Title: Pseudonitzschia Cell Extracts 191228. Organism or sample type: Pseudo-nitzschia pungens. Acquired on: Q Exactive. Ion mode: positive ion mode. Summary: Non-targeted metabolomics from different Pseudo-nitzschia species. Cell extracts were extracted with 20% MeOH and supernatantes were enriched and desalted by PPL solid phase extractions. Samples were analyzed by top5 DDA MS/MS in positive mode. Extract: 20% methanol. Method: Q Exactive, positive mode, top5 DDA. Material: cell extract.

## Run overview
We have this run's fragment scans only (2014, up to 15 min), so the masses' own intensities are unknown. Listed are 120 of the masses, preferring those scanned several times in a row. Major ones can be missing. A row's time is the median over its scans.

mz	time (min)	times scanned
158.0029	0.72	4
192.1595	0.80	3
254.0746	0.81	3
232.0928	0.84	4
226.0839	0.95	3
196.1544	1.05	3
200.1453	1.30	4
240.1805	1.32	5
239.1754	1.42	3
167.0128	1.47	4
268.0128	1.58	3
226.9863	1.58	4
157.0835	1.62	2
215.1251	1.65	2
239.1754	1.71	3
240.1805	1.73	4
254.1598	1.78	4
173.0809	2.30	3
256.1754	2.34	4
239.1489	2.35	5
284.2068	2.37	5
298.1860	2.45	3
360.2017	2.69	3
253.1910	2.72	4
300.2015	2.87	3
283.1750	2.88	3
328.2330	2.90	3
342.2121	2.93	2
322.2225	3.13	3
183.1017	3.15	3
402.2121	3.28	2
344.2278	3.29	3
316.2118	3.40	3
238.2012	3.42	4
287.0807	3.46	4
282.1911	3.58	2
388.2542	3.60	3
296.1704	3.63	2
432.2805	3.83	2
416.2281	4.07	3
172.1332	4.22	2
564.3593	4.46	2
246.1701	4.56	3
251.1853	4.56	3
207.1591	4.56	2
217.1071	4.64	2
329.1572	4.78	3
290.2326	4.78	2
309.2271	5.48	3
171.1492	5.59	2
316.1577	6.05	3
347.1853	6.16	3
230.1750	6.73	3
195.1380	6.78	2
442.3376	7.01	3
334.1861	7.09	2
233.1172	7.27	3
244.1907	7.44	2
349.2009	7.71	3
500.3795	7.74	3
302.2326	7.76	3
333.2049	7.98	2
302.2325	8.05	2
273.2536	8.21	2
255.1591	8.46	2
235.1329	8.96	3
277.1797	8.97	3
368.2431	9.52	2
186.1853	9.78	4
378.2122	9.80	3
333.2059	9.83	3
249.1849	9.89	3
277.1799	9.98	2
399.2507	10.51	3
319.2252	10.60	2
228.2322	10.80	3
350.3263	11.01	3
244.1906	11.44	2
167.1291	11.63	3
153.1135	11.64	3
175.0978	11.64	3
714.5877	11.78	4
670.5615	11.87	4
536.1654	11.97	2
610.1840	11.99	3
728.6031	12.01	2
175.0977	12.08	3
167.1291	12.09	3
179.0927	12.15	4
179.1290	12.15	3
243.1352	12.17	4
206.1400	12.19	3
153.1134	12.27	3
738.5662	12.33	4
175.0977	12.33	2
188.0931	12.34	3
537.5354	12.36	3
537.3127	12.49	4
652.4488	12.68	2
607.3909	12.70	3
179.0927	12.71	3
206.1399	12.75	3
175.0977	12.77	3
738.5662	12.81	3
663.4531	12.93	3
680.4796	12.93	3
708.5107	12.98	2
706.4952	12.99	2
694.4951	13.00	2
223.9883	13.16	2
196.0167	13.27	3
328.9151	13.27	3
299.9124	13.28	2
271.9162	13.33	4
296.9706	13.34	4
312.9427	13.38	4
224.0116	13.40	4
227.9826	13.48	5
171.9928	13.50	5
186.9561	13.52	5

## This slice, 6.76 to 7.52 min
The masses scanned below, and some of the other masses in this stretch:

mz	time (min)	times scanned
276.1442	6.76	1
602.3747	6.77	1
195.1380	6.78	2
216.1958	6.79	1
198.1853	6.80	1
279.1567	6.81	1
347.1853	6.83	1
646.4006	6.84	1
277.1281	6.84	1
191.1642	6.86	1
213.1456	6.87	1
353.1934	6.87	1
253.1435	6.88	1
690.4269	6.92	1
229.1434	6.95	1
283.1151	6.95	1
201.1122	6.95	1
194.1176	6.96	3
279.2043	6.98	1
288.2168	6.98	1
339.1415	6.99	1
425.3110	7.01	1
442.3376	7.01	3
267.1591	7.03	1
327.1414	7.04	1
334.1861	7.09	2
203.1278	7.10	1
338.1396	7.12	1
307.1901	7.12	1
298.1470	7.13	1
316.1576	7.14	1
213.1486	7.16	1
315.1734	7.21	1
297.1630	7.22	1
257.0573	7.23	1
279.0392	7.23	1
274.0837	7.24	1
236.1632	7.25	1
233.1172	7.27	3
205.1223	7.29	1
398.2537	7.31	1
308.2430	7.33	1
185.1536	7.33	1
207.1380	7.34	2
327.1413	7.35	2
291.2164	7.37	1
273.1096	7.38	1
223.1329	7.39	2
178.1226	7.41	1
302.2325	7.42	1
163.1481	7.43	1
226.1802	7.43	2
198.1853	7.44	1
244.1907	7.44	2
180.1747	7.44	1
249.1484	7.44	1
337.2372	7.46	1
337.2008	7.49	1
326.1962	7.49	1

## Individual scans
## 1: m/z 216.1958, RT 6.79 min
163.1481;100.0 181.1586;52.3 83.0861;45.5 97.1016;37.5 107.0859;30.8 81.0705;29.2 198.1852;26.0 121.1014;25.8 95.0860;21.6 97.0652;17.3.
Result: Ion formula C12H26NO2+; adduct and structure open. Estimated probability 1.00.
Peak formulas, by exact mass: 81.0705 C6H9+; 83.0861 C6H11+ (C6H15NO2 lost); 95.0860 C7H11+; 97.0652 C6H9O+; 97.1016 C7H13+ (C5H13NO2 lost); 107.0859 C8H11+; 121.1014 C9H13+; 163.1481 C12H19+ (2 H2O + NH3 lost); 181.1586 C12H21O+ (H2O + NH3 lost); 198.1852 C12H24NO+ (H2O lost)

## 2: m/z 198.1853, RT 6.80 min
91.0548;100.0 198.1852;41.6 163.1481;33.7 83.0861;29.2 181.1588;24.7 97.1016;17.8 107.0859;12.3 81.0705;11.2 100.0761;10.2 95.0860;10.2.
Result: Ion formula C12H24NO+; adduct and structure open. Estimated probability 0.99.
Peak formulas, by exact mass: 81.0705 C6H9+ (C6H15NO lost); 83.0861 C6H11+ (C6H13NO lost); 91.0548 C7H7+; 95.0860 C7H11+ (C5H13NO lost); 97.1016 C7H13+ (C5H11NO lost); 100.0761 C5H10NO+ (C7H14 lost); 107.0859 C8H11+; 163.1481 C12H19+ (H2O + NH3 lost); 181.1588 C12H21O+ (NH3 lost); 198.1852 C12H24NO+ (precursor)

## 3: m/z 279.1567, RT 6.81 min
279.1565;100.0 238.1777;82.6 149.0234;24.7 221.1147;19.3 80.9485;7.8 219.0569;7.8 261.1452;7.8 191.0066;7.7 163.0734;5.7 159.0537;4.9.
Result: Unassigned.

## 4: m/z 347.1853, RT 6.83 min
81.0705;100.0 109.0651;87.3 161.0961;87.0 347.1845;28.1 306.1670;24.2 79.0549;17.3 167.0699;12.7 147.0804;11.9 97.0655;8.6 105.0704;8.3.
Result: Ion formula C20H27O5+; adduct and structure open. Estimated probability 0.99.
Peak formulas, by exact mass: 79.0549 C6H7+; 81.0705 C6H9+; 97.0655 C6H9O+; 105.0704 C8H9+; 109.0651 C7H9O+; 147.0804 C10H11O+; 161.0961 C11H13O+ (C9H14O4 lost); 167.0699 C9H11O3+ (C11H16O2 lost); 347.1845 C20H27O5+ (precursor)

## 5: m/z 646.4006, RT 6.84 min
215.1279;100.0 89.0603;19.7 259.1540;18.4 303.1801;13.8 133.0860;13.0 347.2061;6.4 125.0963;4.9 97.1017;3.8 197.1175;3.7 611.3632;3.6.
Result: Ion C29H60NO14+, likely [M+NH4]+ of C29H56O14; structure open. Estimated probability 0.99.
Candidates for C29H56O14 [M+NH4]+, with the chance of each: O=C(O)CCCCCCCC(=O)OCCOCCOCCOCCOCCOCCOCCOCCOCCOCCO (in silico) 0.16; something else 0.84
Peak formulas, by exact mass: 89.0603 C4H9O2+; 125.0963 C8H13O+; 133.0860 C6H13O3+; 215.1279 C11H19O4+; 259.1540 C13H23O5+; 303.1801 C15H27O6+

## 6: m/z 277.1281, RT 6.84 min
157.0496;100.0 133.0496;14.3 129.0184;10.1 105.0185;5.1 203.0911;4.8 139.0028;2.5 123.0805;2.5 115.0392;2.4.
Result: Putatively Triethyl citrate (C12H20O7, [M+H]+): CCOC(=O)C(O)(CC(=O)OCC)CC(=O)OCC.
Peak formulas, by exact mass: 105.0185 C3H5O4+ (C9H16O3 lost); 115.0392 C5H7O3+ (C7H14O4 lost); 129.0184 C5H5O4+ (C7H16O3 lost); 133.0496 C5H9O4+ (C7H12O3 lost); 157.0496 C7H9O4+ (C5H12O3 lost); 203.0911 C9H15O5+ (C3H6O2 lost)

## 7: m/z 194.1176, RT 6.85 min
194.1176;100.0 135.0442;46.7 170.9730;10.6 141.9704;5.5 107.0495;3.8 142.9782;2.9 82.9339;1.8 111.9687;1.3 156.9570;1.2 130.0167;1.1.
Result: Ion formula C11H16NO2+; adduct and structure open. Estimated probability 0.99.
Peak formulas, by exact mass: 107.0495 C7H7O+ (C4H9NO lost); 135.0442 C8H7O2+ (C3H9N lost); 194.1176 C11H16NO2+ (precursor)

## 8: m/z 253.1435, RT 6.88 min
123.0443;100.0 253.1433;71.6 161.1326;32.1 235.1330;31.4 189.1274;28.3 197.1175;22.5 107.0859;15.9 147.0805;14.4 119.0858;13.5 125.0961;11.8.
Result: Ion C14H21O4+, likely [M+H]+ of C14H20O4; structure open. Estimated probability 0.81.
Peak formulas, by exact mass: 107.0859 C8H11+ (C6H10O4 lost); 119.0858 C9H11+ (C5H10O4 lost); 123.0443 C7H7O2+ (C7H14O2 lost); 125.0961 C8H13O+ (C6H8O3 lost); 147.0805 C10H11O+ (C4H10O3 lost); 161.1326 C12H17+ (C2H4O4 lost); 189.1274 C13H17O+ (CH2O2 + H2O lost); 197.1175 C11H17O3+ (C3H4O lost); 235.1330 C14H19O3+ (H2O lost); 253.1433 C14H21O4+ (precursor)

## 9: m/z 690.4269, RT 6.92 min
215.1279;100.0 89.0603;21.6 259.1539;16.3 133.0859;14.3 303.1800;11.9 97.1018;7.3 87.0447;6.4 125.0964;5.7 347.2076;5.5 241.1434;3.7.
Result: Ion C31H64NO15+, likely [M+NH4]+ of C31H60O15; structure open. Estimated probability 0.98.
Candidates for C31H60O15 [M+NH4]+, with the chance of each: O=C(O)CCCCCCCC(=O)OCCOCCOCCOCCOCCOCCOCCOCCOCCOCCOCCO (in silico) 0.20; something else 0.80
Peak formulas, by exact mass: 87.0447 C4H7O2+; 89.0603 C4H9O2+; 97.1018 C7H13+; 125.0964 C8H13O+; 133.0859 C6H13O3+; 215.1279 C11H19O4+; 259.1539 C13H23O5+; 303.1800 C15H27O6+; 347.2076 C17H31O7+

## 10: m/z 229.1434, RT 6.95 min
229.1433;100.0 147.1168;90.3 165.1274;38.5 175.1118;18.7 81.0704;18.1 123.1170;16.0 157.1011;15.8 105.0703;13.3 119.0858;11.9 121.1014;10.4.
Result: Level 3: C12H20O4 | [M+H]+ | FA 12:2;O2 or isomer.
Peak formulas, by exact mass: 81.0704 C6H9+ (C6H12O4 lost); 105.0703 C8H9+; 119.0858 C9H11+; 121.1014 C9H13+ (C3H8O4 lost); 123.1170 C9H15+ (C3H6O4 lost); 147.1168 C11H15+; 157.1011 C12H13+; 165.1274 C11H17O+ (CH2O2 + H2O lost); 175.1118 C12H15O+ (3 H2O lost); 229.1433 C12H21O4+ (precursor)

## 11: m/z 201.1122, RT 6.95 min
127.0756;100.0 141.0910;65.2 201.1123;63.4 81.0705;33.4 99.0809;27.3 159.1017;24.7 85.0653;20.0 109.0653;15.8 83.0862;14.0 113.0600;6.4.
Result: Ion formula C10H17O4+; adduct and structure open. Estimated probability 0.99.
Peak formulas, by exact mass: 81.0705 C6H9+ (C4H8O4 lost); 83.0862 C6H11+ (C4H6O4 lost); 85.0653 C5H9O+ (C5H8O3 lost); 99.0809 C6H11O+ (C4H6O3 lost); 109.0653 C7H9O+ (C3H8O3 lost); 113.0600 C6H9O2+ (C4H8O2 lost); 127.0756 C7H11O2+ (C3H6O2 lost); 141.0910 C8H13O2+ (C2H4O2 lost); 159.1017 C8H15O3+ (C2H2O lost); 201.1123 C10H17O4+ (precursor)

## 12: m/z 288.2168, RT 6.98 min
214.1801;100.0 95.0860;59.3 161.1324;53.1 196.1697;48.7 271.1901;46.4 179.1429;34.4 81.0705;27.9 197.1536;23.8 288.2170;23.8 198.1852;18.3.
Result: Ion formula C15H30NO4+; adduct and structure open. Estimated probability 0.99.
Peak formulas, by exact mass: 81.0705 C6H9+; 95.0860 C7H11+ (C8H19NO4 lost); 161.1324 C12H17+; 179.1429 C12H19O+; 196.1697 C12H22NO+ (C3H8O3 lost); 197.1536 C12H21O2+ (C3H9NO2 lost); 198.1852 C12H24NO+ (C3H6O3 lost); 214.1801 C12H24NO2+ (C3H6O2 lost); 271.1901 C15H27O4+ (NH3 lost); 288.2170 C15H30NO4+ (precursor)

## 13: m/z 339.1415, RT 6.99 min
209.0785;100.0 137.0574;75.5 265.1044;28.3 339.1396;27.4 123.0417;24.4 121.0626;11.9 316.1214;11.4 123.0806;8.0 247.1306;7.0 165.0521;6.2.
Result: Ion C15H24NaO7+, likely [M+Na]+ of C15H24O7; structure open. Estimated probability 0.91.
Peak formulas, by exact mass: 121.0626 C6H10NaO+; 123.0417 C5H8NaO2+; 123.0806 C8H11O+; 137.0574 C6H10NaO2+; 165.0521 C7H10NaO3+ (C8H14O4 lost); 209.0785 C9H14NaO4+ (C6H10O3 lost); 247.1306 C13H20NaO3+ (C2H4O4 lost); 265.1044 C12H18NaO5+ (C3H6O2 lost); 339.1396 C15H24NaO7+ (precursor)

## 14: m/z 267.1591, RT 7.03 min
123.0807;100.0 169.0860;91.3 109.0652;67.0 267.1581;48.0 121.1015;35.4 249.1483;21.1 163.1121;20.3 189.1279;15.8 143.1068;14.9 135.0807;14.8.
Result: Ion formula C15H23O4+; adduct and structure open. Estimated probability 1.00.
Peak formulas, by exact mass: 109.0652 C7H9O+ (C8H14O3 lost); 121.1015 C9H13+ (C6H10O4 lost); 123.0807 C8H11O+ (C7H12O3 lost); 135.0807 C9H11O+ (C6H12O3 lost); 143.1068 C8H15O2+ (C7H8O2 lost); 163.1121 C11H15O+ (C4H8O3 lost); 169.0860 C9H13O3+ (C6H10O lost); 189.1279 C13H17O+ (C2H6O3 lost); 249.1483 C15H21O3+ (H2O lost); 267.1581 C15H23O4+ (precursor)

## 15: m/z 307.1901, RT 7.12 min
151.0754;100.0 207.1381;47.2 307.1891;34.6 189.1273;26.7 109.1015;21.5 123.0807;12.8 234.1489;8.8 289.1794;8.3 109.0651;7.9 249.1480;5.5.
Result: Ion formula C18H27O4+; adduct and structure open. Estimated probability 0.97.
Peak formulas, by exact mass: 109.0651 C7H9O+ (C11H18O3 lost); 109.1015 C8H13+ (C10H14O4 lost); 123.0807 C8H11O+ (C10H16O3 lost); 151.0754 C9H11O2+ (C9H16O2 lost); 189.1273 C13H17O+ (C5H10O3 lost); 207.1381 C13H19O2+ (C5H8O2 lost); 307.1891 C18H27O4+ (precursor)

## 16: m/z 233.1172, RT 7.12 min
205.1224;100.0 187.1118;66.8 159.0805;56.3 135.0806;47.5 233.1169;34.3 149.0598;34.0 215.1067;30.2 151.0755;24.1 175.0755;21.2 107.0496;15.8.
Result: Ion formula C14H17O3+; adduct and structure open. Estimated probability 1.00.
Candidates for C14H18O4 [M+H-H2O]+, with the chance of each: 2-(4-ethoxyphenyl)oxane-3-carboxylic acid, CCOc1ccc(C2OCCCC2C(=O)O)cc1 0.13; something else 0.87
Peak formulas, by exact mass: 107.0496 C7H7O+ (C7H10O2 lost); 135.0806 C9H11O+ (C5H6O2 lost); 149.0598 C9H9O2+ (C5H8O lost); 151.0755 C9H11O2+ (C5H6O lost); 159.0805 C11H11O+ (C3H6O2 lost); 175.0755 C11H11O2+ (C3H6O lost); 187.1118 C13H15O+ (CH2O2 lost); 205.1224 C13H17O2+ (CO lost); 215.1067 C14H15O2+ (H2O lost); 233.1169 C14H17O3+ (precursor)

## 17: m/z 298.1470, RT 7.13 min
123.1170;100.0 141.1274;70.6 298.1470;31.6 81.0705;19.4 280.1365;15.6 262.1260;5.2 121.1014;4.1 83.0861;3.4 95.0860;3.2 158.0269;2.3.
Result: Best ion formula, uncertain: C15H24NO3S+. Estimated probability 0.84.
Peak formulas, by exact mass: 81.0705 C6H9+; 121.1014 C9H13+ (C6H11NO3S lost); 123.1170 C9H15+ (C6H9NO3S lost); 141.1274 C9H17O+ (C6H7NO2S lost); 262.1260 C15H20NOS+ (2 H2O lost); 280.1365 C15H22NO2S+ (H2O lost); 298.1470 C15H24NO3S+ (precursor)

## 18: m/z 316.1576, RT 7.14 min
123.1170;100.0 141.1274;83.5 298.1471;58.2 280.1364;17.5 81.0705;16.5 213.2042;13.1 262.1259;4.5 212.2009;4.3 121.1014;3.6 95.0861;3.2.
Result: Ion C15H26NO4S+, likely [M+H]+ of C15H25NO4S; structure open. Estimated probability 0.87.
Peak formulas, by exact mass: 81.0705 C6H9+; 123.1170 C9H15+ (C6H11NO4S lost); 141.1274 C9H17O+ (C6H9NO3S lost); 212.2009 C13H26NO+ (C2O3S lost); 262.1259 C15H20NOS+ (3 H2O lost); 280.1364 C15H22NO2S+ (2 H2O lost); 298.1471 C15H24NO3S+ (H2O lost)

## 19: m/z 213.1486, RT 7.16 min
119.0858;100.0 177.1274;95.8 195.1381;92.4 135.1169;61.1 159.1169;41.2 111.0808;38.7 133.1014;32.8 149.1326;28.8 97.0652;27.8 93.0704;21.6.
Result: Ion C12H21O3+, likely [M+H]+ of C12H20O3; structure open. Estimated probability 0.88.
Peak formulas, by exact mass: 93.0704 C7H9+ (C5H12O3 lost); 97.0652 C6H9O+ (C6H12O2 lost); 111.0808 C7H11O+ (C5H10O2 lost); 119.0858 C9H11+; 133.1014 C10H13+; 135.1169 C10H15+ (C2H6O3 lost); 149.1326 C11H17+ (CH2O2 + H2O lost); 159.1169 C12H15+ (3 H2O lost); 177.1274 C12H17O+ (2 H2O lost); 195.1381 C12H19O2+ (H2O lost)

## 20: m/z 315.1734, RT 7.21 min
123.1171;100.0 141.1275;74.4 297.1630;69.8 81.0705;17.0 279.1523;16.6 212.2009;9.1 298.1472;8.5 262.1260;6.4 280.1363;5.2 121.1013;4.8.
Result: Ion C15H27N2O3S+, likely [M+H]+ of C15H26N2O3S; structure open. Estimated probability 0.73.
Peak formulas, by exact mass: 81.0705 C6H9+; 121.1013 C9H13+ (C6H14N2O3S lost); 123.1171 C9H15+ (C6H12N2O3S lost); 141.1275 C9H17O+ (C6H10N2O2S lost); 212.2009 C13H26NO+ (C2HNO2S lost); 262.1260 C15H20NOS+ (2 H2O + NH3 lost); 279.1523 C15H23N2OS+ (2 H2O lost); 280.1363 C15H22NO2S+ (H2O + NH3 lost); 297.1630 C15H25N2O2S+ (H2O lost); 298.1472 C15H24NO3S+ (NH3 lost)

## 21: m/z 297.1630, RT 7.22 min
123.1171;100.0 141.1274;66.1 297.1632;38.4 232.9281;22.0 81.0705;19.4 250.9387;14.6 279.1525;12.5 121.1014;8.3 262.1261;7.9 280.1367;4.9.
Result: Elutes with scan 20, and together they fit one molecule, C15H26N2O3S, as [M+H]+ there and [M+H-H2O]+ here. The ion is then C15H25N2O2S+.
Peak formulas, by exact mass: 81.0705 C6H9+; 121.1014 C9H13+ (C6H12N2O2S lost); 123.1171 C9H15+ (C6H10N2O2S lost); 141.1274 C9H17O+ (C6H8N2OS lost); 262.1261 C15H20NOS+ (H2O + NH3 lost); 279.1525 C15H23N2OS+ (H2O lost); 280.1367 C15H22NO2S+ (NH3 lost); 297.1632 C15H25N2O2S+ (precursor)

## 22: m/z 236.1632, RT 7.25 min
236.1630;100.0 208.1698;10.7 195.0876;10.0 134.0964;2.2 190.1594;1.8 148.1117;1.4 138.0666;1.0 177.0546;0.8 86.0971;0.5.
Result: Neutral losses: CO to 208.1698. Fragments with one fitting formula: 134.0964 C9H12N+.

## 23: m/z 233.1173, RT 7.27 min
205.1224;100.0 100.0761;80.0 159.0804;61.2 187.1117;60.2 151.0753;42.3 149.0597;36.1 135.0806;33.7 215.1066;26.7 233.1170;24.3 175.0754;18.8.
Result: Ion formula C14H17O3+; adduct and structure open. Estimated probability 1.00.
Candidates for C14H18O4 [M+H-H2O]+, with the chance of each: 2-(4-ethoxyphenyl)oxane-3-carboxylic acid, CCOc1ccc(C2OCCCC2C(=O)O)cc1 0.13; something else 0.87
Peak formulas, by exact mass: 135.0806 C9H11O+ (C5H6O2 lost); 149.0597 C9H9O2+ (C5H8O lost); 151.0753 C9H11O2+ (C5H6O lost); 159.0804 C11H11O+ (C3H6O2 lost); 175.0754 C11H11O2+ (C3H6O lost); 187.1117 C13H15O+ (CH2O2 lost); 205.1224 C13H17O2+ (CO lost); 215.1066 C14H15O2+ (H2O lost); 233.1170 C14H17O3+ (precursor)

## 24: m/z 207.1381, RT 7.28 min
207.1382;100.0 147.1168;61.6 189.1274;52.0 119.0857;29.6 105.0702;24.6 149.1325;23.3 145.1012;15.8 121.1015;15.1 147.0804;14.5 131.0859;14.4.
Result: Ion C13H19O2+, likely [M+H]+ of C13H18O2; structure open. Estimated probability 0.76.
Candidates for C13H18O2 [M+H]+, with the chance of each: CC1=CCC2(O1)C(C)=CC(=O)CC2(C)C 0.05; 4-Oxo-b-ionone, CC(=O)C=CC1=C(C)C(=O)CCC1(C)C 0.05; 3,5,5-trimethyl-4-[(E)-3-oxobut-1-enyl]cyclohex-2-en-1-one, CC(=O)C=CC1C(C)=CC(=O)CC1(C)C 0.05; C=C1C=CCC(C)(C)C1(O)C=CC(C)=O 0.03; something else 0.82
Peak formulas, by exact mass: 105.0702 C8H9+ (C5H10O2 lost); 119.0857 C9H11+ (C4H8O2 lost); 121.1015 C9H13+ (C4H6O2 lost); 131.0859 C10H11+ (C3H8O2 lost); 145.1012 C11H13+ (C2H6O2 lost); 147.0804 C10H11O+ (C3H8O lost); 147.1168 C11H15+ (C2H4O2 lost); 149.1325 C11H17+ (C2H2O2 lost); 189.1274 C13H17O+ (H2O lost); 207.1382 C13H19O2+ (precursor)

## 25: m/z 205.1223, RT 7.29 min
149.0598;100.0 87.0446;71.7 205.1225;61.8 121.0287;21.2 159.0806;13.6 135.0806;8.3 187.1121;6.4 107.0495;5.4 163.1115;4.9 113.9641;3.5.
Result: Ion formula C13H17O2+; adduct and structure open. Estimated probability 0.99.
Peak formulas, by exact mass: 87.0446 C4H7O2+ (C9H10 lost); 107.0495 C7H7O+ (C6H10O lost); 121.0287 C7H5O2+ (C6H12 lost); 135.0806 C9H11O+ (C4H6O lost); 149.0598 C9H9O2+ (C4H8 lost); 159.0806 C11H11O+ (C2H6O lost); 163.1115 C11H15O+ (C2H2O lost); 187.1121 C13H15O+ (H2O lost); 205.1225 C13H17O2+ (precursor)

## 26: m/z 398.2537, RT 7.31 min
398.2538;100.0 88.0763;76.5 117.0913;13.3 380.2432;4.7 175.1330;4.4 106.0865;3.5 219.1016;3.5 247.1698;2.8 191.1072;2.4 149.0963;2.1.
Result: Best ion formula, uncertain: C21H36NO6+. Estimated probability 0.81.
Peak formulas, by exact mass: 88.0763 C4H10NO+; 106.0865 C4H12NO2+; 117.0913 C6H13O2+; 175.1330 C9H19O3+; 380.2432 C21H34NO5+ (H2O lost); 398.2538 C21H36NO6+ (precursor)

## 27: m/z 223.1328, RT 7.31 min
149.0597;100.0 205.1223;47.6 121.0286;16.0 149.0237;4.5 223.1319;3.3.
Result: Ion C13H19O3+, likely [M+H]+ of C13H18O3; structure open. Estimated probability 1.00.
Peak formulas, by exact mass: 121.0286 C7H5O2+ (C6H14O lost); 149.0597 C9H9O2+ (C4H10O lost); 205.1223 C13H17O2+ (H2O lost); 223.1319 C13H19O3+ (precursor)

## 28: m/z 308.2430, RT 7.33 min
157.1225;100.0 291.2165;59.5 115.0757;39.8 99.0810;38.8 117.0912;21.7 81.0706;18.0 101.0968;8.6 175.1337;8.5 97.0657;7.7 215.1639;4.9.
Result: Ion C15H34NO5+, likely [M+NH4]+ of C15H30O5; structure open. Estimated probability 0.92.
Peak formulas, by exact mass: 81.0706 C6H9+; 97.0657 C6H9O+; 99.0810 C6H11O+; 101.0968 C6H13O+; 115.0757 C6H11O2+; 117.0912 C6H13O2+ (C9H21NO3 lost); 157.1225 C9H17O2+; 175.1337 C9H19O3+ (C6H15NO2 lost); 215.1639 C12H23O3+; 291.2165 C15H31O5+ (NH3 lost)

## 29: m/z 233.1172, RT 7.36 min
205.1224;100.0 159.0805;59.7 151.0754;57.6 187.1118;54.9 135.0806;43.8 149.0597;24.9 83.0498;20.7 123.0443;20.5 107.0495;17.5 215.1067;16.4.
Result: Ion formula C14H17O3+; adduct and structure open. Estimated probability 1.00.
Peak formulas, by exact mass: 83.0498 C5H7O+ (C9H10O2 lost); 107.0495 C7H7O+ (C7H10O2 lost); 123.0443 C7H7O2+ (C7H10O lost); 135.0806 C9H11O+ (C5H6O2 lost); 149.0597 C9H9O2+ (C5H8O lost); 151.0754 C9H11O2+ (C5H6O lost); 159.0805 C11H11O+ (C3H6O2 lost); 187.1118 C13H15O+ (CH2O2 lost); 205.1224 C13H17O2+ (CO lost); 215.1067 C14H15O2+ (H2O lost)

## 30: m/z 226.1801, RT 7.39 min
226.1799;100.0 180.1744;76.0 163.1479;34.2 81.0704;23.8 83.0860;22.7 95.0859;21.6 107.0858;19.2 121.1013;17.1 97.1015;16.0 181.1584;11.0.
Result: Ion formula C13H24NO2+; adduct and structure open. Estimated probability 1.00.
Candidates, with the chance of each: 13-amino-13-oxotridecanoic acid, NC(=O)CCCCCCCCCCCC(=O)O as [M+H-H2O]+ (in silico) 0.09; azacyclotetradecane-2,14-dione, O=C1CCCCCCCCCCCC(=O)N1 as [M+H]+ 0.03; 12-(methylamino)-12-oxododecanoic acid, CNC(=O)CCCCCCCCCCC(=O)O as [M+H-H2O]+ 0.03; something else 0.85
Peak formulas, by exact mass: 81.0704 C6H9+ (C7H15NO2 lost); 83.0860 C6H11+ (C7H13NO2 lost); 95.0859 C7H11+ (C6H13NO2 lost); 97.1015 C7H13+ (C6H11NO2 lost); 107.0858 C8H11+ (C5H13NO2 lost); 121.1013 C9H13+ (C4H11NO2 lost); 163.1479 C12H19+ (CH5NO2 lost); 180.1744 C12H22N+ (CH2O2 lost); 181.1584 C12H21O+ (CH3NO lost); 226.1799 C13H24NO2+ (precursor)

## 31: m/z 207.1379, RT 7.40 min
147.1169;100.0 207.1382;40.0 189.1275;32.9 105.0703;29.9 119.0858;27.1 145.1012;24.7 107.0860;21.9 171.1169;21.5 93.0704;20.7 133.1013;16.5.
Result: Ion C13H19O2+, likely [M+H]+ of C13H18O2; structure open. Estimated probability 0.75.
Candidates for C13H18O2 [M+H]+, with the chance of each: CC1=CCC2(O1)C(C)=CC(=O)CC2(C)C 0.05; 4-Oxo-b-ionone, CC(=O)C=CC1=C(C)C(=O)CCC1(C)C 0.05; 3,5,5-trimethyl-4-[(E)-3-oxobut-1-enyl]cyclohex-2-en-1-one, CC(=O)C=CC1C(C)=CC(=O)CC1(C)C 0.05; C=C1C=CCC(C)(C)C1(O)C=CC(C)=O 0.03; something else 0.82
Peak formulas, by exact mass: 93.0704 C7H9+ (C6H10O2 lost); 105.0703 C8H9+ (C5H10O2 lost); 107.0860 C8H11+ (C5H8O2 lost); 119.0858 C9H11+ (C4H8O2 lost); 133.1013 C10H13+ (C3H6O2 lost); 145.1012 C11H13+ (C2H6O2 lost); 147.1169 C11H15+ (C2H4O2 lost); 171.1169 C13H15+ (2 H2O lost); 189.1275 C13H17O+ (H2O lost); 207.1382 C13H19O2+ (precursor)

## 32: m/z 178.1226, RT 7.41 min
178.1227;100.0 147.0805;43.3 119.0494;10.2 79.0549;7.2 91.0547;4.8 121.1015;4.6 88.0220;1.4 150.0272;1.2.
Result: Ion formula C11H16NO+; adduct and structure open. Estimated probability 1.00.
Peak formulas, by exact mass: 79.0549 C6H7+ (C5H9NO lost); 91.0547 C7H7+ (C4H9NO lost); 119.0494 C8H7O+ (C3H9N lost); 121.1015 C9H13+ (C2H3NO lost); 147.0805 C10H11O+ (CH5N lost); 178.1227 C11H16NO+ (precursor)

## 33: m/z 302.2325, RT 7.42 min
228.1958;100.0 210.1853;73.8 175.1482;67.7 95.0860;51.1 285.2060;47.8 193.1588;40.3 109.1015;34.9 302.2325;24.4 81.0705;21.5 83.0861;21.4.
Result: Ion formula C16H32NO4+; adduct and structure open. Estimated probability 0.93.
Peak formulas, by exact mass: 81.0705 C6H9+; 83.0861 C6H11+; 95.0860 C7H11+; 109.1015 C8H13+ (C8H19NO4 lost); 175.1482 C13H19+; 193.1588 C13H21O+; 210.1853 C13H24NO+ (C3H8O3 lost); 228.1958 C13H26NO2+ (C3H6O2 lost); 285.2060 C16H29O4+ (NH3 lost); 302.2325 C16H32NO4+ (precursor)

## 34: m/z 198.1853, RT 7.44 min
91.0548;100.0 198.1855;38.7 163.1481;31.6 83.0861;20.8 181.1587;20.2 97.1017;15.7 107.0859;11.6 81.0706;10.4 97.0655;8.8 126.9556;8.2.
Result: Ion formula C12H24NO+; adduct and structure open. Estimated probability 0.99.
Peak formulas, by exact mass: 81.0706 C6H9+ (C6H15NO lost); 83.0861 C6H11+ (C6H13NO lost); 91.0548 C7H7+; 97.0655 C6H9O+ (C6H15N lost); 97.1017 C7H13+ (C5H11NO lost); 107.0859 C8H11+; 163.1481 C12H19+ (H2O + NH3 lost); 181.1587 C12H21O+ (NH3 lost); 198.1855 C12H24NO+ (precursor)

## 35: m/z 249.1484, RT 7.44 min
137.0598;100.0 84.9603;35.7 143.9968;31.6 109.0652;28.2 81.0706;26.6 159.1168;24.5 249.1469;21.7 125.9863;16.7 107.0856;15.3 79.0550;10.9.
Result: Ion C15H21O3+, likely [M+H]+ of C15H20O3; structure open. Estimated probability 0.80.
Peak formulas, by exact mass: 79.0550 C6H7+ (C9H14O3 lost); 81.0706 C6H9+ (C9H12O3 lost); 107.0856 C8H11+ (C7H10O3 lost); 109.0652 C7H9O+ (C8H12O2 lost); 137.0598 C8H9O2+ (C7H12O lost); 159.1168 C12H15+ (C3H6O3 lost); 249.1469 C15H21O3+ (precursor)

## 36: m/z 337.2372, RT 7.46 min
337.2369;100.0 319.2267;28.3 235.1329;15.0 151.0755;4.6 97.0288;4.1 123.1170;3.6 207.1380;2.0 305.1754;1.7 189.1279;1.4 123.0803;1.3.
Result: Best ion formula, uncertain: C20H33O4+. The call may need more than this one scan. Estimated probability 0.73.
Peak formulas, by exact mass: 97.0288 C5H5O2+; 123.0803 C8H11O+; 123.1170 C9H15+; 151.0755 C9H11O2+ (C11H22O2 lost); 189.1279 C13H17O+ (C7H16O3 lost); 207.1380 C13H19O2+ (C7H14O2 lost); 235.1329 C14H19O3+ (C6H14O lost); 319.2267 C20H31O3+ (H2O lost); 337.2369 C20H33O4+ (precursor)

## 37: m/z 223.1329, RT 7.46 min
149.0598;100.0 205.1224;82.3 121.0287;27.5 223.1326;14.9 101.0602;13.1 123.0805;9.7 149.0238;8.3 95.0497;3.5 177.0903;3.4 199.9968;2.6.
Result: Ion formula C13H19O3+; adduct and structure open. Estimated probability 1.00.
Peak formulas, by exact mass: 101.0602 C5H9O2+ (C8H10O lost); 121.0287 C7H5O2+ (C6H14O lost); 123.0805 C8H11O+ (C5H8O2 lost); 149.0598 C9H9O2+ (C4H10O lost); 205.1224 C13H17O2+ (H2O lost); 223.1326 C13H19O3+ (precursor)

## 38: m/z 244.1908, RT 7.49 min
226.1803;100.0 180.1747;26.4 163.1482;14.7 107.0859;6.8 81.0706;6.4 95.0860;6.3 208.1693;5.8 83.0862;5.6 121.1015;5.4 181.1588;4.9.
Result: Ion C13H26NO3+, likely [M+H]+ of C13H25NO3; structure open. Estimated probability 0.99.
Candidates for C13H25NO3 [M+H]+, with the chance of each: 13-amino-13-oxotridecanoic acid, NC(=O)CCCCCCCCCCCC(=O)O (in silico) 0.21; something else 0.79
Peak formulas, by exact mass: 81.0706 C6H9+ (C7H17NO3 lost); 83.0862 C6H11+ (C7H15NO3 lost); 95.0860 C7H11+ (C6H15NO3 lost); 107.0859 C8H11+; 121.1015 C9H13+; 163.1482 C12H19+; 180.1747 C12H22N+ (CH2O2 + H2O lost); 181.1588 C12H21O+ (CH5NO2 lost); 208.1693 C13H22NO+ (2 H2O lost); 226.1803 C13H24NO2+ (H2O lost)

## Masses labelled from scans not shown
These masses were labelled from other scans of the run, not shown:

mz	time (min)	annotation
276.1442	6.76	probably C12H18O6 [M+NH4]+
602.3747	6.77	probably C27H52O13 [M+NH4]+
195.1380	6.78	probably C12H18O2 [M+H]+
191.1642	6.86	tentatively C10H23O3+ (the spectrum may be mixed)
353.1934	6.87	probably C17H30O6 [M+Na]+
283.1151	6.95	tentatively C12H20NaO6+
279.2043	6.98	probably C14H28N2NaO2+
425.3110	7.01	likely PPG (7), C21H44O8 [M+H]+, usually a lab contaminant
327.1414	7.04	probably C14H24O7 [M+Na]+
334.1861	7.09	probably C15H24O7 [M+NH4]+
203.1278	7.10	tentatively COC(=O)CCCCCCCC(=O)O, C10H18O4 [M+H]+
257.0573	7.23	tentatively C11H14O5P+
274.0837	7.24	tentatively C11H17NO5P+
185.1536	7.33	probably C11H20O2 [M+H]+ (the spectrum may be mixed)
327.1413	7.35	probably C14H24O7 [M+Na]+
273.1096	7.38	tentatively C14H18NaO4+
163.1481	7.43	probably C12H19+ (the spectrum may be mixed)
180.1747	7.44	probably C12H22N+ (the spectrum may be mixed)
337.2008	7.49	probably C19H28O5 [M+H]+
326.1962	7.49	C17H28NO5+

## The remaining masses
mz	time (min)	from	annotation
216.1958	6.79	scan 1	C12H26NO2+
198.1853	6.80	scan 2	C12H24NO+
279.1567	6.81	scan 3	unknown
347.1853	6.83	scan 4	C20H27O5+
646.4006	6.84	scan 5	probably C29H56O14 [M+NH4]+
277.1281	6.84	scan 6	putatively Triethyl citrate, C12H20O7 [M+H]+, usually a lab contaminant
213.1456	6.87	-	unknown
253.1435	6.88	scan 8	probably C14H20O4 [M+H]+
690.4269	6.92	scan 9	probably C31H60O15 [M+NH4]+
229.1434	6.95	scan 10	tentatively FA 12:2;O2 or an isomer, C12H20O4 [M+H]+
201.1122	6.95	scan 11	C10H17O4+
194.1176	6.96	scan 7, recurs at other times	C11H16NO2+ (perhaps background, or a peak's tail)
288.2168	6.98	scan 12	C15H30NO4+
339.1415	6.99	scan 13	probably C15H24O7 [M+Na]+
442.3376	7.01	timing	probably [M+NH4]+ of the molecule that gives 425.3110 (likely PPG (7)), usually a lab contaminant
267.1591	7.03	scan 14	C15H23O4+
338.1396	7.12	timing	probably [M+Na]+ of the molecule that gives 316.1576 (C15H25NO4S)
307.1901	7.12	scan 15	C18H27O4+
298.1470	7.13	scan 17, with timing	probably [M+H-NH3]+ of the molecule that gives 315.1734 (C15H26N2O3S)
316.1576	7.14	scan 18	probably C15H25NO4S [M+H]+
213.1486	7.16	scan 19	probably C12H20O3 [M+H]+
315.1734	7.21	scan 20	probably C15H26N2O3S [M+H]+
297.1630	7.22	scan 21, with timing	probably [M+H-H2O]+ of the molecule that gives 315.1734 (C15H26N2O3S)
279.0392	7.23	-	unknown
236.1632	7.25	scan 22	unknown
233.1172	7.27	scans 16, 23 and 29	C14H17O3+
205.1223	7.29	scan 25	C13H17O2+
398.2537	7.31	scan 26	tentatively C21H36NO6+
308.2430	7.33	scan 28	probably C15H30O5 [M+NH4]+
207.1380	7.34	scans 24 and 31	probably C13H18O2 [M+H]+
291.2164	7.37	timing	probably [M+H]+ of the molecule that gives 308.2430 (C15H30O5)
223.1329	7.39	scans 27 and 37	probably C13H18O3 [M+H]+
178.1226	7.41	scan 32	C11H16NO+
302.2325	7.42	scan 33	C16H32NO4+
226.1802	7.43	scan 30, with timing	probably [M+H-H2O]+ of the molecule that gives 244.1907 (C13H25NO3)
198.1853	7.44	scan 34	C12H24NO+
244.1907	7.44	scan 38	probably C13H25NO3 [M+H]+
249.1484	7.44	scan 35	probably C15H20O3 [M+H]+
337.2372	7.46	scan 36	tentatively C20H33O4+

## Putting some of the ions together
- At 7.01 min, 2 masses probably come from one molecule, likely PPG (7) (C21H44O8), usually a lab contaminant: 425.3110 [M+H]+ and 442.3376 [M+NH4]+.
- At 7.14 min, 2 masses probably come from one molecule, C15H25NO4S: 316.1576 [M+H]+ and 338.1396 [M+Na]+.
- At 7.21 min, 3 masses probably come from one molecule, C15H26N2O3S: 315.1734 [M+H]+, 297.1630 [M+H-H2O]+ and 298.1470 [M+H-NH3]+.
- At 7.33 min, 2 masses probably come from one molecule, C15H30O5: 308.2430 [M+NH4]+ and 291.2164 [M+H]+.
- At 7.44 min, 2 masses probably come from one molecule, C13H25NO3: 244.1907 [M+H]+ and 226.1802 [M+H-H2O]+.